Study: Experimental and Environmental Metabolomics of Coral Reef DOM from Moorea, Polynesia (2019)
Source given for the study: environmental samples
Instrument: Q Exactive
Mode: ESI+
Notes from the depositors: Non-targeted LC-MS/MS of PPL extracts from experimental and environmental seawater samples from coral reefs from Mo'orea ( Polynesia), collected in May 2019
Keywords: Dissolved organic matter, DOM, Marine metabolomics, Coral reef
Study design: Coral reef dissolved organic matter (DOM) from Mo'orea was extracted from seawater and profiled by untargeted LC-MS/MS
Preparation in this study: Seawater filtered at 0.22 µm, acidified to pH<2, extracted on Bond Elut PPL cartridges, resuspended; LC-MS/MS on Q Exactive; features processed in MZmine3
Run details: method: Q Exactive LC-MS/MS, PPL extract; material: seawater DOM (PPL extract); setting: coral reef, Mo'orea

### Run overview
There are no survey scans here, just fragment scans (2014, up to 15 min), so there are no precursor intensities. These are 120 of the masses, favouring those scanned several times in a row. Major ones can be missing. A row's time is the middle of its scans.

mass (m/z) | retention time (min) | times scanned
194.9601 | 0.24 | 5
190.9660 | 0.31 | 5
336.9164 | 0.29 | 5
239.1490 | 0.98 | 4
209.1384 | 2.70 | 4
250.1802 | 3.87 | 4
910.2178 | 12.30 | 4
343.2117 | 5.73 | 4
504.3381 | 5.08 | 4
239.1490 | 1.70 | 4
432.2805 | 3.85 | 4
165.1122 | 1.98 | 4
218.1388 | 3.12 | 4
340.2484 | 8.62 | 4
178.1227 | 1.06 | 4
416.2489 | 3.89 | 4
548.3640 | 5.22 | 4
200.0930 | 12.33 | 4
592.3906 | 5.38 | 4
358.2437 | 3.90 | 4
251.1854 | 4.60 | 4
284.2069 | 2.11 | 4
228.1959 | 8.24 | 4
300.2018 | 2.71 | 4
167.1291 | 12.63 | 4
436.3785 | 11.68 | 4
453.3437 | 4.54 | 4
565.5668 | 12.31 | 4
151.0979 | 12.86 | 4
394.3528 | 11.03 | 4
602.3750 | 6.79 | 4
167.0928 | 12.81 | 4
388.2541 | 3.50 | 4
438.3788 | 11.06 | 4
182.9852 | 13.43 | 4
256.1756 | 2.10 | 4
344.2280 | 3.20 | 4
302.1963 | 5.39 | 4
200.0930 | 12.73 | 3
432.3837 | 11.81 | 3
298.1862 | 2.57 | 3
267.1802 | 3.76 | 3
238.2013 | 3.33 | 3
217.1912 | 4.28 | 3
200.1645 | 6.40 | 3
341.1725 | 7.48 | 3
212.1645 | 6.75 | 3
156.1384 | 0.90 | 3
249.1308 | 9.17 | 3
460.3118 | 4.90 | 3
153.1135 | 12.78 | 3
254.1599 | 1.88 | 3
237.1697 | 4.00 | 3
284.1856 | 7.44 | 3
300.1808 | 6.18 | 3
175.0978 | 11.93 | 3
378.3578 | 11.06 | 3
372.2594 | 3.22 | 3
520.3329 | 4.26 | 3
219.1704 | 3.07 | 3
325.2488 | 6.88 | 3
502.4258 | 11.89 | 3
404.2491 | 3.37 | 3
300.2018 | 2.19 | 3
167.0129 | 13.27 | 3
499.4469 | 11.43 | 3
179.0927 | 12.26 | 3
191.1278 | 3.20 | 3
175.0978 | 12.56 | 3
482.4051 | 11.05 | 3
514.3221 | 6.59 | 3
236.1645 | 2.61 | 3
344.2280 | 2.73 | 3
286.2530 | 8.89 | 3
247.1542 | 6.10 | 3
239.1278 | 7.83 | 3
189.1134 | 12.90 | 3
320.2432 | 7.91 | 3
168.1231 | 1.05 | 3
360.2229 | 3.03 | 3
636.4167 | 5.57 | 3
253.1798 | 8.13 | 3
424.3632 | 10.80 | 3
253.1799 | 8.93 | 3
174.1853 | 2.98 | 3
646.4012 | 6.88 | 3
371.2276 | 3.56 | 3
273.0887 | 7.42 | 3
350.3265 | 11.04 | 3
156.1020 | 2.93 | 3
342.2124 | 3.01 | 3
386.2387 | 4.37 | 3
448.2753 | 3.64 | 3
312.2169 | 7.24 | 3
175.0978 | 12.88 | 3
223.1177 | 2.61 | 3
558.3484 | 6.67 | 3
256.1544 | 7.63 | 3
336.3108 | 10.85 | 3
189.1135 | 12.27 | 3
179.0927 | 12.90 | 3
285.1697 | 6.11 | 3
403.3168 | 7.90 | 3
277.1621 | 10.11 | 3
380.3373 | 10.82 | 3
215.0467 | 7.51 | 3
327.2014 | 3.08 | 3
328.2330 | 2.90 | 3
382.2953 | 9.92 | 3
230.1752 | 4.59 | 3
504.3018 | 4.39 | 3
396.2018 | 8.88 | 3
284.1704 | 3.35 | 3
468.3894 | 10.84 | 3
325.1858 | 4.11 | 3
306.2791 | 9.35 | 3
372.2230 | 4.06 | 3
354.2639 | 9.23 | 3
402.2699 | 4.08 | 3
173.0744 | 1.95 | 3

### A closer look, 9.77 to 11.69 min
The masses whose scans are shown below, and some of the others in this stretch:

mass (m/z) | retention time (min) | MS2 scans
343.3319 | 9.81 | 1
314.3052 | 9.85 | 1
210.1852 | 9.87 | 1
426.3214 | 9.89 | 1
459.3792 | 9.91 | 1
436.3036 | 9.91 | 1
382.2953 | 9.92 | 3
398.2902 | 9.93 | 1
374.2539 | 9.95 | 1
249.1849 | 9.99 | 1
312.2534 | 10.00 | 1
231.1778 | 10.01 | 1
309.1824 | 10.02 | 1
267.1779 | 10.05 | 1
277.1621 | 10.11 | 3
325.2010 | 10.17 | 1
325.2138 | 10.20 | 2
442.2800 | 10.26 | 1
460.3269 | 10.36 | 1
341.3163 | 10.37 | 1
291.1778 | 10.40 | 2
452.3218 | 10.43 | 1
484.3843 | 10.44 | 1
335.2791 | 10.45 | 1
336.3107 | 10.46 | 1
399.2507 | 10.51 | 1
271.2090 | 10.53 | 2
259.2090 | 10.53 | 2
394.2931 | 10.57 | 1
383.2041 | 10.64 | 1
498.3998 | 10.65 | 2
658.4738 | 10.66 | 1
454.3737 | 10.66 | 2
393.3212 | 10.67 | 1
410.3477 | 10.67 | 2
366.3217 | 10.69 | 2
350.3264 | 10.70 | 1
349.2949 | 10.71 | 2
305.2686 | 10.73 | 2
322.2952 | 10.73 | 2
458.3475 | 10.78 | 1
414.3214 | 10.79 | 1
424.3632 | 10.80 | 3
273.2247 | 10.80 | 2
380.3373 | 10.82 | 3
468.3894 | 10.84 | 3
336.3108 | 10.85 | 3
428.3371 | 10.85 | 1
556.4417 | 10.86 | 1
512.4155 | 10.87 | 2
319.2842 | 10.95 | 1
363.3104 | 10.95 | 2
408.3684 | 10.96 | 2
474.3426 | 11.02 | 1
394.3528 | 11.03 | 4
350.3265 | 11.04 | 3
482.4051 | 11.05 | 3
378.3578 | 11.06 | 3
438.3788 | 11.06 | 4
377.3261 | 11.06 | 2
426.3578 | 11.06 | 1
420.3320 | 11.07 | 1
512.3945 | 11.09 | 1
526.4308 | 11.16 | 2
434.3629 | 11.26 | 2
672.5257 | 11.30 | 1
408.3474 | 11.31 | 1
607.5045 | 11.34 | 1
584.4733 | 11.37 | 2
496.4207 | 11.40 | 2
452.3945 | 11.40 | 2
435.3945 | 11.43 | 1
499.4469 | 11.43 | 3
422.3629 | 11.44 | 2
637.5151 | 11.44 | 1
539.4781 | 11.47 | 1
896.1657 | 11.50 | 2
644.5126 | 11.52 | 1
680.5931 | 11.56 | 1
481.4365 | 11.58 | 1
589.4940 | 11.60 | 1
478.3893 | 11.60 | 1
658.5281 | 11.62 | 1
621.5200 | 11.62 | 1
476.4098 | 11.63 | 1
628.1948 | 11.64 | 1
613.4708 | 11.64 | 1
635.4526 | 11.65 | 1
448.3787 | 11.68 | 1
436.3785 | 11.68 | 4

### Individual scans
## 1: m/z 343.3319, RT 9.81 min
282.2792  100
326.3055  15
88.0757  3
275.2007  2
Likely formula C20H42N2O2 ([M+H]+, ion C20H43N2O2+).
Candidates for C20H42N2O2 [M+H]+, with the chance of each: N-[2-(2-hydroxyethylamino)ethyl]hexadecanamide, CCCCCCCCCCCCCCCC(=O)NCCNCCO (16%) | CCCCCCCCCCCCCCCC(=O)N(CCN)CCO (in silico) (6%) | none of these (78%)
Annotated peaks: 326.3055 C20H40NO2+ (loss of NH3) | 282.2792 C18H36NO+ (loss of C2H7NO)

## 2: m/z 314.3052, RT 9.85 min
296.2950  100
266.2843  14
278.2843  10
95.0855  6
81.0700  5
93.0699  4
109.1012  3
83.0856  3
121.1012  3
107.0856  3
Likely formula C19H39NO2 ([M+H]+, ion C19H40NO2+).
Annotated peaks: 296.2950 C19H38NO+ (loss of H2O) | 278.2843 C19H36N+ (loss of 2 H2O) | 266.2843 C18H36N+ (loss of CH4O2) | 95.0855 C7H11+ | 81.0700 C6H9+

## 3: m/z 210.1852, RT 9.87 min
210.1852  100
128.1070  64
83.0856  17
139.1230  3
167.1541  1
Likely formula C13H23NO ([M+H]+, ion C13H24NO+).
Annotated peaks: 210.1852 C13H24NO+ precursor | 128.1070 C7H14NO+ (loss of C6H10) | 83.0856 C6H11+

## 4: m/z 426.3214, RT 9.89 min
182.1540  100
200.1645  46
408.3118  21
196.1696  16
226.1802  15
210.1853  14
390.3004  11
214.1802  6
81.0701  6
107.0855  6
Composition C24H44NO5+; not identified further.
Annotated peaks: 408.3118 C24H42NO4+ (loss of H2O) | 390.3004 C24H40NO3+ (loss of 2 H2O) | 226.1802 C13H24NO2+ | 214.1802 C12H24NO2+ | 210.1853 C13H24NO+ | 200.1645 C11H22NO2+ | 196.1696 C12H22NO+ | 182.1540 C11H20NO+ | 107.0855 C8H11+ | 81.0701 C6H9+

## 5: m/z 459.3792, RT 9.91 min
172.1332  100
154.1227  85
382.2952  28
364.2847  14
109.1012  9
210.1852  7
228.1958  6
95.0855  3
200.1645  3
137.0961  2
Formula candidates: C25H51N2O5+ 0.81. If C25H51N2O5+: fragment formulas: 382.2952 C22H40NO4+, 364.2847 C22H38NO3+, 228.1958 C13H26NO2+, 210.1852 C13H24NO+, 172.1332 C9H18NO2+, 154.1227 C9H16NO+, 109.1012 C8H13+.

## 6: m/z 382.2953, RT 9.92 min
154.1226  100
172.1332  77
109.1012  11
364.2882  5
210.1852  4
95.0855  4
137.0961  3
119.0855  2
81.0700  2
Composition C22H40NO4+; not identified further.
Annotated peaks: 210.1852 C13H24NO+ | 172.1332 C9H18NO2+ | 154.1226 C9H16NO+ | 109.1012 C8H13+ | 95.0855 C7H11+

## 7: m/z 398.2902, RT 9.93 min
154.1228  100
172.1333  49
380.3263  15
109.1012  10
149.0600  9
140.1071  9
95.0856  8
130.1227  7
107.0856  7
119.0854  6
Likely formula C22H39NO5 ([M+H]+, ion C22H40NO5+).
Annotated peaks: 172.1333 C9H18NO2+ | 154.1228 C9H16NO+ | 149.0600 C9H9O2+ | 140.1071 C8H14NO+ | 130.1227 C7H16NO+ | 119.0854 C9H11+ | 109.1012 C8H13+ | 107.0856 C8H11+ | 95.0856 C7H11+

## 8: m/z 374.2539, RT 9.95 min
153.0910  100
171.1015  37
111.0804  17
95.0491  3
Composition C19H36NO6+; not identified further.
Annotated peaks: 171.1015 C9H15O3+ | 153.0910 C9H13O2+ | 111.0804 C7H11O+

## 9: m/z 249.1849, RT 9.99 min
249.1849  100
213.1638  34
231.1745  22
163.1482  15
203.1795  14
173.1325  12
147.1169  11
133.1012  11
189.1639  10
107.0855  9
Composition C16H25O2+; not identified further.
Annotated peaks: 249.1849 C16H25O2+ precursor | 231.1745 C16H23O+ (loss of H2O) | 213.1638 C16H21+ (loss of 2 H2O) | 203.1795 C15H23+ (loss of CH2O2) | 189.1639 C14H21+ (loss of C2H4O2) | 173.1325 C13H17+ (loss of C3H8O2) | 163.1482 C12H19+ (loss of C4H6O2) | 147.1169 C11H15+ | 133.1012 C10H13+ | 107.0855 C8H11+

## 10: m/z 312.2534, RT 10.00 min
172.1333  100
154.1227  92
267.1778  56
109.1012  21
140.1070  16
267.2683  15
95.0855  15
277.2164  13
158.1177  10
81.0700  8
Composition C18H34NO3+; not identified further.
Annotated peaks: 277.2164 C18H29O2+ (loss of H2O + NH3) | 172.1333 C9H18NO2+ | 158.1177 C8H16NO2+ | 154.1227 C9H16NO+ | 140.1070 C8H14NO+ | 109.1012 C8H13+ | 95.0855 C7H11+ | 81.0700 C6H9+

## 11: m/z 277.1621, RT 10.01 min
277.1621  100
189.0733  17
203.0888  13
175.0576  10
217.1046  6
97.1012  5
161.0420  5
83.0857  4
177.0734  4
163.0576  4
Composition C17H25OS+; not identified further.
Annotated peaks: 277.1621 C17H25OS+ precursor | 217.1046 C14H17S+ (loss of C3H8O) | 203.0888 C13H15S+ (loss of C4H10O) | 189.0733 C12H13S+ (loss of C5H12O) | 177.0734 C11H13S+ | 175.0576 C11H11S+ | 163.0576 C10H11S+ | 161.0420 C10H9S+ | 97.1012 C7H13+ | 83.0857 C6H11+

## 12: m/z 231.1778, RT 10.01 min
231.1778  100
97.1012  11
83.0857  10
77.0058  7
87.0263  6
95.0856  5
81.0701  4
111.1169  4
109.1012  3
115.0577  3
Likely formula C13H26OS ([M+H]+, ion C13H27OS+).
Annotated peaks: 231.1778 C13H27OS+ precursor | 115.0577 C6H11S+ | 111.1169 C8H15+ | 109.1012 C8H13+ | 97.1012 C7H13+ | 95.0856 C7H11+ | 87.0263 C4H7S+ | 83.0857 C6H11+ | 81.0701 C6H9+ | 77.0058 C2H5OS+

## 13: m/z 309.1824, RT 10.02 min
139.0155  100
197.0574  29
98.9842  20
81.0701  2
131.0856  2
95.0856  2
Composition C19H26NaO2+; not identified further. Another ion of the same compound would help confirm this.
Annotated peaks: 197.0574 C11H10NaO2+

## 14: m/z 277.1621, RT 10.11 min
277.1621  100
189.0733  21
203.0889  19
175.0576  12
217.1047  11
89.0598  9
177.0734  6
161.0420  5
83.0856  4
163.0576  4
Best ion formula, uncertain: C17H25OS+. This scan alone may not settle the call.
Annotated peaks: 277.1621 C17H25OS+ precursor | 217.1047 C14H17S+ (loss of C3H8O) | 203.0889 C13H15S+ (loss of C4H10O) | 189.0733 C12H13S+ (loss of C5H12O) | 177.0734 C11H13S+ | 175.0576 C11H11S+ | 163.0576 C10H11S+ | 161.0420 C10H9S+ | 83.0856 C6H11+

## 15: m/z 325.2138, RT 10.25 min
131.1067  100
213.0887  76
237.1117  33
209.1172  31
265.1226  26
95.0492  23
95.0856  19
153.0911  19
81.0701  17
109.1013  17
Small ions: 153.0911 C9H13O2+, 131.1067 C7H15O2+, 109.1013 C8H13+, 95.0856 C7H11+, 95.0492 C6H7O+, 81.0701 C6H9+.

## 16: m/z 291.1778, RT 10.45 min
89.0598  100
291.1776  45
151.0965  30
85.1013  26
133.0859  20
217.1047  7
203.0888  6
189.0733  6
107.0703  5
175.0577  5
Best ion formula, uncertain: C18H27OS+. This scan alone may not settle the call. Some main peaks are unassigned, so the spectrum may be mixed.

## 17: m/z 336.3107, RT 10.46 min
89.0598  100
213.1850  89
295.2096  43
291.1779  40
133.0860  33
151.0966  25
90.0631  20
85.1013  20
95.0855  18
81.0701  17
Tentatively Triethylene Glycol Monododecyl Ether, CCCCCCCCCCCCOCCOCCOCCO or a related isomer (C18H38O4, [M+NH4]+).

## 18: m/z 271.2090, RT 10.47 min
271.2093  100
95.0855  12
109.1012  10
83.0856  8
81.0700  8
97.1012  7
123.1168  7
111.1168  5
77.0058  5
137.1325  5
Likely formula C16H30OS ([M+H]+, ion C16H31OS+).
Annotated peaks: 271.2093 C16H31OS+ precursor | 137.1325 C10H17+ | 123.1168 C9H15+ | 111.1168 C8H15+ | 109.1012 C8H13+ | 97.1012 C7H13+ | 95.0855 C7H11+ | 83.0856 C6H11+ | 81.0700 C6H9+ | 77.0058 C2H5OS+

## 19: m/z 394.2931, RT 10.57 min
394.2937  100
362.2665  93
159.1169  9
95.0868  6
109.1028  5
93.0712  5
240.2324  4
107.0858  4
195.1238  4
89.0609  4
Composition C21H41NNaO4+; not identified further. Another ion of the same compound would help confirm this.
Annotated peaks: 394.2937 C21H41NNaO4+ precursor | 362.2665 C20H37NNaO3+ (loss of CH4O) | 240.2324 C15H30NO+ | 159.1169 C12H15+ | 107.0858 C8H11+

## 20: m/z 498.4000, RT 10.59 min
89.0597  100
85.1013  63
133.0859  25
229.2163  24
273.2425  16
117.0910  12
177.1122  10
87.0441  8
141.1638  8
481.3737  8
Tentatively CCCCCCCCCCCOCCOCCOCCOCCOCCOCCOCCO or a related isomer (C25H52O8, [M+NH4]+). Likely class: Organooxygen compounds.
Annotated peaks: 481.3737 C25H53O8+ (loss of NH3) | 273.2425 C16H33O3+ | 229.2163 C14H29O2+ | 177.1122 C8H17O4+ | 141.1638 C10H21+ | 133.0859 C6H13O3+ | 117.0910 C6H13O2+ | 89.0597 C4H9O2+ | 87.0441 C4H7O2+ | 85.1013 C6H13+

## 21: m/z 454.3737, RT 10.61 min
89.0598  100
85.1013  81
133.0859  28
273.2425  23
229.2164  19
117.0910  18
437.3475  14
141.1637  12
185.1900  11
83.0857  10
Tentatively CCCCCCCCCCCOCCOCCOCCOCCOCCOCCO or a related isomer (C23H48O7, [M+NH4]+). Likely class: Organooxygen compounds.
Annotated peaks: 437.3475 C23H49O7+ (loss of NH3) | 229.2164 C14H29O2+ | 185.1900 C12H25O+ | 141.1637 C10H21+ | 133.0859 C6H13O3+ | 117.0910 C6H13O2+ | 89.0598 C4H9O2+ | 85.1013 C6H13+ | 83.0857 C6H11+

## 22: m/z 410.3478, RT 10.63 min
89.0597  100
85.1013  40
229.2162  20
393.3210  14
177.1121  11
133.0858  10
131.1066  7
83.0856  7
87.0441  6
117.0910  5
Tentatively 2-[2-[2-[2-(2-undecoxyethoxy)ethoxy]ethoxy]ethoxy]ethanol, CCCCCCCCCCCOCCOCCOCCOCCOCCO or a related isomer (C21H44O6, [M+NH4]+). Likely class: Organooxygen compounds.
Annotated peaks: 393.3210 C21H45O6+ (loss of NH3) | 131.1066 C7H15O2+ | 117.0910 C6H13O2+ | 87.0441 C4H7O2+ | 85.1013 C6H13+ | 83.0856 C6H11+

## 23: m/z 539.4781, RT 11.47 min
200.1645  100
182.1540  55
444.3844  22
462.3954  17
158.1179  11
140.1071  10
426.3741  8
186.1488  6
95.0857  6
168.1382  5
Composition C32H63N2O4+; not identified further.
Annotated peaks: 462.3954 C29H52NO3+ | 444.3844 C29H50NO2+ | 426.3741 C29H48NO+ | 200.1645 C11H22NO2+ | 186.1488 C10H20NO2+ | 182.1540 C11H20NO+ | 168.1382 C10H18NO+ | 158.1179 C8H16NO2+ | 140.1071 C8H14NO+ | 95.0857 C7H11+

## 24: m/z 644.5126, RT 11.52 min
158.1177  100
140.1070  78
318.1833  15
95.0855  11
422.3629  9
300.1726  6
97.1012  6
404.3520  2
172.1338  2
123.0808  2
Best ion formula, uncertain: C40H67N3NaO2+.
Annotated peaks: 318.1833 C20H25NNaO+ | 300.1726 C20H23NNa+ | 158.1177 C8H16NO2+ | 140.1070 C8H14NO+ | 97.1012 C7H13+ | 95.0855 C7H11+

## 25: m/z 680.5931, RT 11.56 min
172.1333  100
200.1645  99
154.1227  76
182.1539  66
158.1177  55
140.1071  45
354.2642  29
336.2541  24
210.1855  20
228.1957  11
Formula candidates: C40H78N3O5+ 0.46. Small ions: 172.1333 C9H18NO2+, 158.1177 C8H16NO2+, 154.1227 C9H16NO+, 140.1071 C8H14NO+.

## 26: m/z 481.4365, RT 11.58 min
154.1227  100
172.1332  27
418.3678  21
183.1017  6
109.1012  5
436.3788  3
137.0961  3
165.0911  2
Best ion formula, uncertain: C29H57N2O3+.
Annotated peaks: 418.3678 C27H48NO2+ | 183.1017 C10H15O3+ | 172.1332 C9H18NO2+ | 154.1227 C9H16NO+ | 109.1012 C8H13+

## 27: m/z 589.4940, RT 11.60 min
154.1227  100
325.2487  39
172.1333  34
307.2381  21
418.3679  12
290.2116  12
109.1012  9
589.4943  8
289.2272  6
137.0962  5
Likely formula C36H64N2O4 ([M+H]+, ion C36H65N2O4+).
Annotated peaks: 589.4943 C36H65N2O4+ precursor | 418.3679 C27H48NO2+ | 325.2487 C18H33N2O3+ | 307.2381 C18H31N2O2+ | 290.2116 C18H28NO2+ | 289.2272 C18H29N2O+ | 172.1333 C9H18NO2+ | 154.1227 C9H16NO+ | 137.0962 C9H13O+ | 109.1012 C8H13+

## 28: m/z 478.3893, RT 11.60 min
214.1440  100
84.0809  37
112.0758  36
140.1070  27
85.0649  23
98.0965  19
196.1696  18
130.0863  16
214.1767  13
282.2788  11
Best ion formula, uncertain: C29H52NO4+.
Annotated peaks: 282.2788 C18H36NO+ | 214.1440 C11H20NO3+ | 196.1696 C12H22NO+ | 140.1070 C8H14NO+ | 130.0863 C6H12NO2+ | 112.0758 C6H10NO+ | 98.0965 C6H12N+ | 85.0649 C5H9O+ | 84.0809 C5H10N+

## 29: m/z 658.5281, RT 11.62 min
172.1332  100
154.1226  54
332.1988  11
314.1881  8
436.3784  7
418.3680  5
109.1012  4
Small ions: 172.1332 C9H18NO2+, 154.1226 C9H16NO+.

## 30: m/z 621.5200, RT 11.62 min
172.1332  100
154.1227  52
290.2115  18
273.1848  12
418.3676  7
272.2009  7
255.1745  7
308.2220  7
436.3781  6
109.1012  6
Formula candidates: C37H69N2O5+ 0.78. If C37H69N2O5+: assigned product ions: 436.3781 C27H50NO3+, 418.3676 C27H48NO2+, 308.2220 C18H30NO3+, 290.2115 C18H28NO2+, 273.1848 C18H25O2+, 272.2009 C18H26NO+, 255.1745 C18H23O+, 172.1332 C9H18NO2+, 154.1227 C9H16NO+, 109.1012 C8H13+.

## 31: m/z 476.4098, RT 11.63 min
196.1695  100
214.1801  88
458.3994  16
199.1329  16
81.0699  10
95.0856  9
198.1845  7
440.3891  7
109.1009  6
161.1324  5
Likely the lipid Cer 30:4;O2 (C30H53NO3, [M+H]+).
Annotated peaks: 458.3994 C30H52NO2+ (loss of H2O) | 440.3891 C30H50NO+ (loss of 2 H2O) | 214.1801 C12H24NO2+ | 199.1329 C11H19O3+ | 198.1845 C12H24NO+ | 196.1695 C12H22NO+ | 161.1324 C12H17+ | 109.1009 C8H13+ | 95.0856 C7H11+ | 81.0699 C6H9+

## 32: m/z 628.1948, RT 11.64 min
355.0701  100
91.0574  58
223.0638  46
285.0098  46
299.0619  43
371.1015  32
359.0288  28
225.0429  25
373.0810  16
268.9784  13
Reads as siloxane background ion.

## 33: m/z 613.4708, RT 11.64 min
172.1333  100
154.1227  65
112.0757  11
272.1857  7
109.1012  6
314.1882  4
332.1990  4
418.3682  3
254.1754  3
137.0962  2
Formula candidates: C34H66N2O5P+ 0.20. Small ions: 172.1333 C9H18NO2+, 154.1227 C9H16NO+, 112.0757 C6H10NO+, 109.1012 C8H13+.

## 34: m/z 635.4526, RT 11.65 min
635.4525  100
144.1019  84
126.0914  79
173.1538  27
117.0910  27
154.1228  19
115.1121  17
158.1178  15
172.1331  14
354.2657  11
Formula candidates: C38H59N4O4+ 0.14. Small ions: 173.1538 C10H21O2+, 172.1331 C9H18NO2+, 158.1178 C8H16NO2+, 154.1228 C9H16NO+, 144.1019 C7H14NO2+, 126.0914 C7H12NO+, 117.0910 C6H13O2+, 115.1121 C7H15O+.

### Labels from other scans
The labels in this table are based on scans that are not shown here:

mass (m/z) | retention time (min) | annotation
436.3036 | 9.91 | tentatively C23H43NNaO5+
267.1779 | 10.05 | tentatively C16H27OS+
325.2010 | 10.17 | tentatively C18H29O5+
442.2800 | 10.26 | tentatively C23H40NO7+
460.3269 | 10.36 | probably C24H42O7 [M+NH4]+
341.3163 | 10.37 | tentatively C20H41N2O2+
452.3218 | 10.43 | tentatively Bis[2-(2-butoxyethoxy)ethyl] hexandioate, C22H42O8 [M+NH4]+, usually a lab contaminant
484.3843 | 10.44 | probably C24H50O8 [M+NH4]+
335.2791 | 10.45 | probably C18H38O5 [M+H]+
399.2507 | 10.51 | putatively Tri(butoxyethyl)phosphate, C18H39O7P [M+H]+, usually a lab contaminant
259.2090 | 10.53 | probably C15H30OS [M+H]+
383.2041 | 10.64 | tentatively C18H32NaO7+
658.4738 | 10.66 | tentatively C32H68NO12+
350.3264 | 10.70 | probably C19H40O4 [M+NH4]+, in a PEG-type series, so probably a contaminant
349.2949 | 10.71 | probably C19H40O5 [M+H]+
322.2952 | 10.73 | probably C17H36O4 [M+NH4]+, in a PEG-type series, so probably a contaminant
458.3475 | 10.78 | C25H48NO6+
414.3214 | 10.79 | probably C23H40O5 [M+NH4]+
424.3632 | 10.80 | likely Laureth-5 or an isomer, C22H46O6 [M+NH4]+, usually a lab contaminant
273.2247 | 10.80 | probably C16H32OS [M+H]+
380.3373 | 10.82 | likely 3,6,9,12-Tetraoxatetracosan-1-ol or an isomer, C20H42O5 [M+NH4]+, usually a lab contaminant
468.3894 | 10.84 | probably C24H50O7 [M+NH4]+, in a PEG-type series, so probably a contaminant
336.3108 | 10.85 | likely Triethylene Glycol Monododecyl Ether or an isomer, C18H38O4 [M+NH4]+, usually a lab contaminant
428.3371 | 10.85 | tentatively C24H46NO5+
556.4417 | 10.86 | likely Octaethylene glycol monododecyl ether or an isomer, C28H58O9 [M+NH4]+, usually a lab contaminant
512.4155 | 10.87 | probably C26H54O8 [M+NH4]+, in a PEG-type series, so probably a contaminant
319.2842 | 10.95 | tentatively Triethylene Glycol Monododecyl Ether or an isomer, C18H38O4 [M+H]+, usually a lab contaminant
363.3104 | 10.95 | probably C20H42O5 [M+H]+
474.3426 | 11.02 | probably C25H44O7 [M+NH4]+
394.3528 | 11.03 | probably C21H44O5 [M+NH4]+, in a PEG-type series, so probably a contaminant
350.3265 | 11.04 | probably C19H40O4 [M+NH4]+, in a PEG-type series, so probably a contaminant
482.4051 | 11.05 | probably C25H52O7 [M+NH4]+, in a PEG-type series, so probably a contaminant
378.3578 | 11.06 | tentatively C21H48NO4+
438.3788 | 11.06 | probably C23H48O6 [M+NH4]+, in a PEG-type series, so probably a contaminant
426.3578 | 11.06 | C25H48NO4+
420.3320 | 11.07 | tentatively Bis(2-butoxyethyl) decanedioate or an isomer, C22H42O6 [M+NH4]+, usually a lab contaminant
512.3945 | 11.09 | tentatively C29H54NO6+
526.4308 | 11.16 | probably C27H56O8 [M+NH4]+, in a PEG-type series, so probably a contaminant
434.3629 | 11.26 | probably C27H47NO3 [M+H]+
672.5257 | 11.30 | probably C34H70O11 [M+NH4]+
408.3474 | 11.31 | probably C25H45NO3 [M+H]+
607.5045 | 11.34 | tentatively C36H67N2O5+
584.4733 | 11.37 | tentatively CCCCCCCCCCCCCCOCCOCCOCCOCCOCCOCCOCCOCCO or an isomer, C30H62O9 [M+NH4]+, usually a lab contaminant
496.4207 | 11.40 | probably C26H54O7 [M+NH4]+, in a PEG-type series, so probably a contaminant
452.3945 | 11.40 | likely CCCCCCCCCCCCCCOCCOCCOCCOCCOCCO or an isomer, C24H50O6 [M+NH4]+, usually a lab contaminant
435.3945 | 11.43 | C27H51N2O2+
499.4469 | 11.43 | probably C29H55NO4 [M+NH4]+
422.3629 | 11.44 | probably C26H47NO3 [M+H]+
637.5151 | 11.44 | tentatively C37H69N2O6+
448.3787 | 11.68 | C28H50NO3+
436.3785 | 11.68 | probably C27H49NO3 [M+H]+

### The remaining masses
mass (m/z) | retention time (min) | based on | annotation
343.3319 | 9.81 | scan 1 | probably C20H42N2O2 [M+H]+
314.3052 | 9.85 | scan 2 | probably C19H39NO2 [M+H]+
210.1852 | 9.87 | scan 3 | probably C13H23NO [M+H]+
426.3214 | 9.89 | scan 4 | C24H44NO5+
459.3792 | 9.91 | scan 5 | unlabelled
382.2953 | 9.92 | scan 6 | C22H40NO4+
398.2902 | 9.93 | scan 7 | probably C22H39NO5 [M+H]+
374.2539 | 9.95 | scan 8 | C19H36NO6+
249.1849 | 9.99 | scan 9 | C16H25O2+
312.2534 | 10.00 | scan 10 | C18H34NO3+
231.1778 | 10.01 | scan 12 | probably C13H26OS [M+H]+
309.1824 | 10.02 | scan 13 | probably C19H26NaO2+
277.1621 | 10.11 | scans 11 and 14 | C17H25OS+
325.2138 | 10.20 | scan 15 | unlabelled
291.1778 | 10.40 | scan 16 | tentatively C18H27OS+ (the spectrum may be mixed)
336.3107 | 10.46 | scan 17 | tentatively Triethylene Glycol Monododecyl Ether or an isomer, C18H38O4 [M+NH4]+, usually a lab contaminant
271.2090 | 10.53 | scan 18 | probably C16H30OS [M+H]+
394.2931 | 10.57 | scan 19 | probably C21H41NNaO4+
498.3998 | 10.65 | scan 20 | tentatively CCCCCCCCCCCOCCOCCOCCOCCOCCOCCOCCO or an isomer, C25H52O8 [M+NH4]+, usually a lab contaminant
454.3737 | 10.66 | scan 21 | tentatively CCCCCCCCCCCOCCOCCOCCOCCOCCOCCO or an isomer, C23H48O7 [M+NH4]+, usually a lab contaminant
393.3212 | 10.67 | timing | probably [M+H]+ of the molecule that gives 410.3477 (C21H44O6), usually a lab contaminant
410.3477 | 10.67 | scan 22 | tentatively 2-[2-[2-[2-(2-undecoxyethoxy)ethoxy]ethoxy]ethoxy]ethanol or an isomer, C21H44O6 [M+NH4]+, usually a lab contaminant
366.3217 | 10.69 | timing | probably [M+NH4]+ of the molecule that gives 349.2949 (C19H40O5)
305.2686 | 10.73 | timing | probably [M+H]+ of the molecule that gives 322.2952 (C17H36O4), in a PEG-type series, so probably a contaminant
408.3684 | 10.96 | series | probably a PEG-type polymer or detergent, in a series 44.026 Da apart in neutral mass
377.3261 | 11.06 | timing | probably [M+H]+ of the molecule that gives 394.3528 (C21H44O5), in a PEG-type series, so probably a contaminant
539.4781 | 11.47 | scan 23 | C32H63N2O4+
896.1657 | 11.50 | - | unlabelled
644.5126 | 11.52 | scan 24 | tentatively C40H67N3NaO2+
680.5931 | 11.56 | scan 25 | unlabelled
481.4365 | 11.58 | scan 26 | tentatively C29H57N2O3+
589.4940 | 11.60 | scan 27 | probably C36H64N2O4 [M+H]+
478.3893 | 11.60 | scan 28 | tentatively C29H52NO4+
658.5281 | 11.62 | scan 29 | unlabelled
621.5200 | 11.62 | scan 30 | unlabelled
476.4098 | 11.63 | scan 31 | likely Cer 30:4;O2, C30H53NO3 [M+H]+
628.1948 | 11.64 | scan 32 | probably a siloxane background ion
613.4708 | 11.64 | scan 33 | unlabelled
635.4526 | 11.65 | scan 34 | unlabelled

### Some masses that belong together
- At 10.67 min, 2 masses probably come from one molecule, tentatively 2-[2-[2-[2-(2-undecoxyethoxy)ethoxy]ethoxy]ethoxy]ethanol or an isomer (C21H44O6), usually a lab contaminant: 410.3477 [M+NH4]+ and 393.3212 [M+H]+.
- At 10.71 min, 2 masses probably come from one molecule, C19H40O5: 349.2949 [M+H]+ and 366.3217 [M+NH4]+.
- At 10.73 min, 2 masses probably come from one molecule, C17H36O4, in a PEG-type series, so probably a contaminant: 322.2952 [M+NH4]+ and 305.2686 [M+H]+.
- At 11.03 min, 2 masses probably come from one molecule, C21H44O5, in a PEG-type series, so probably a contaminant: 394.3528 [M+NH4]+ and 377.3261 [M+H]+.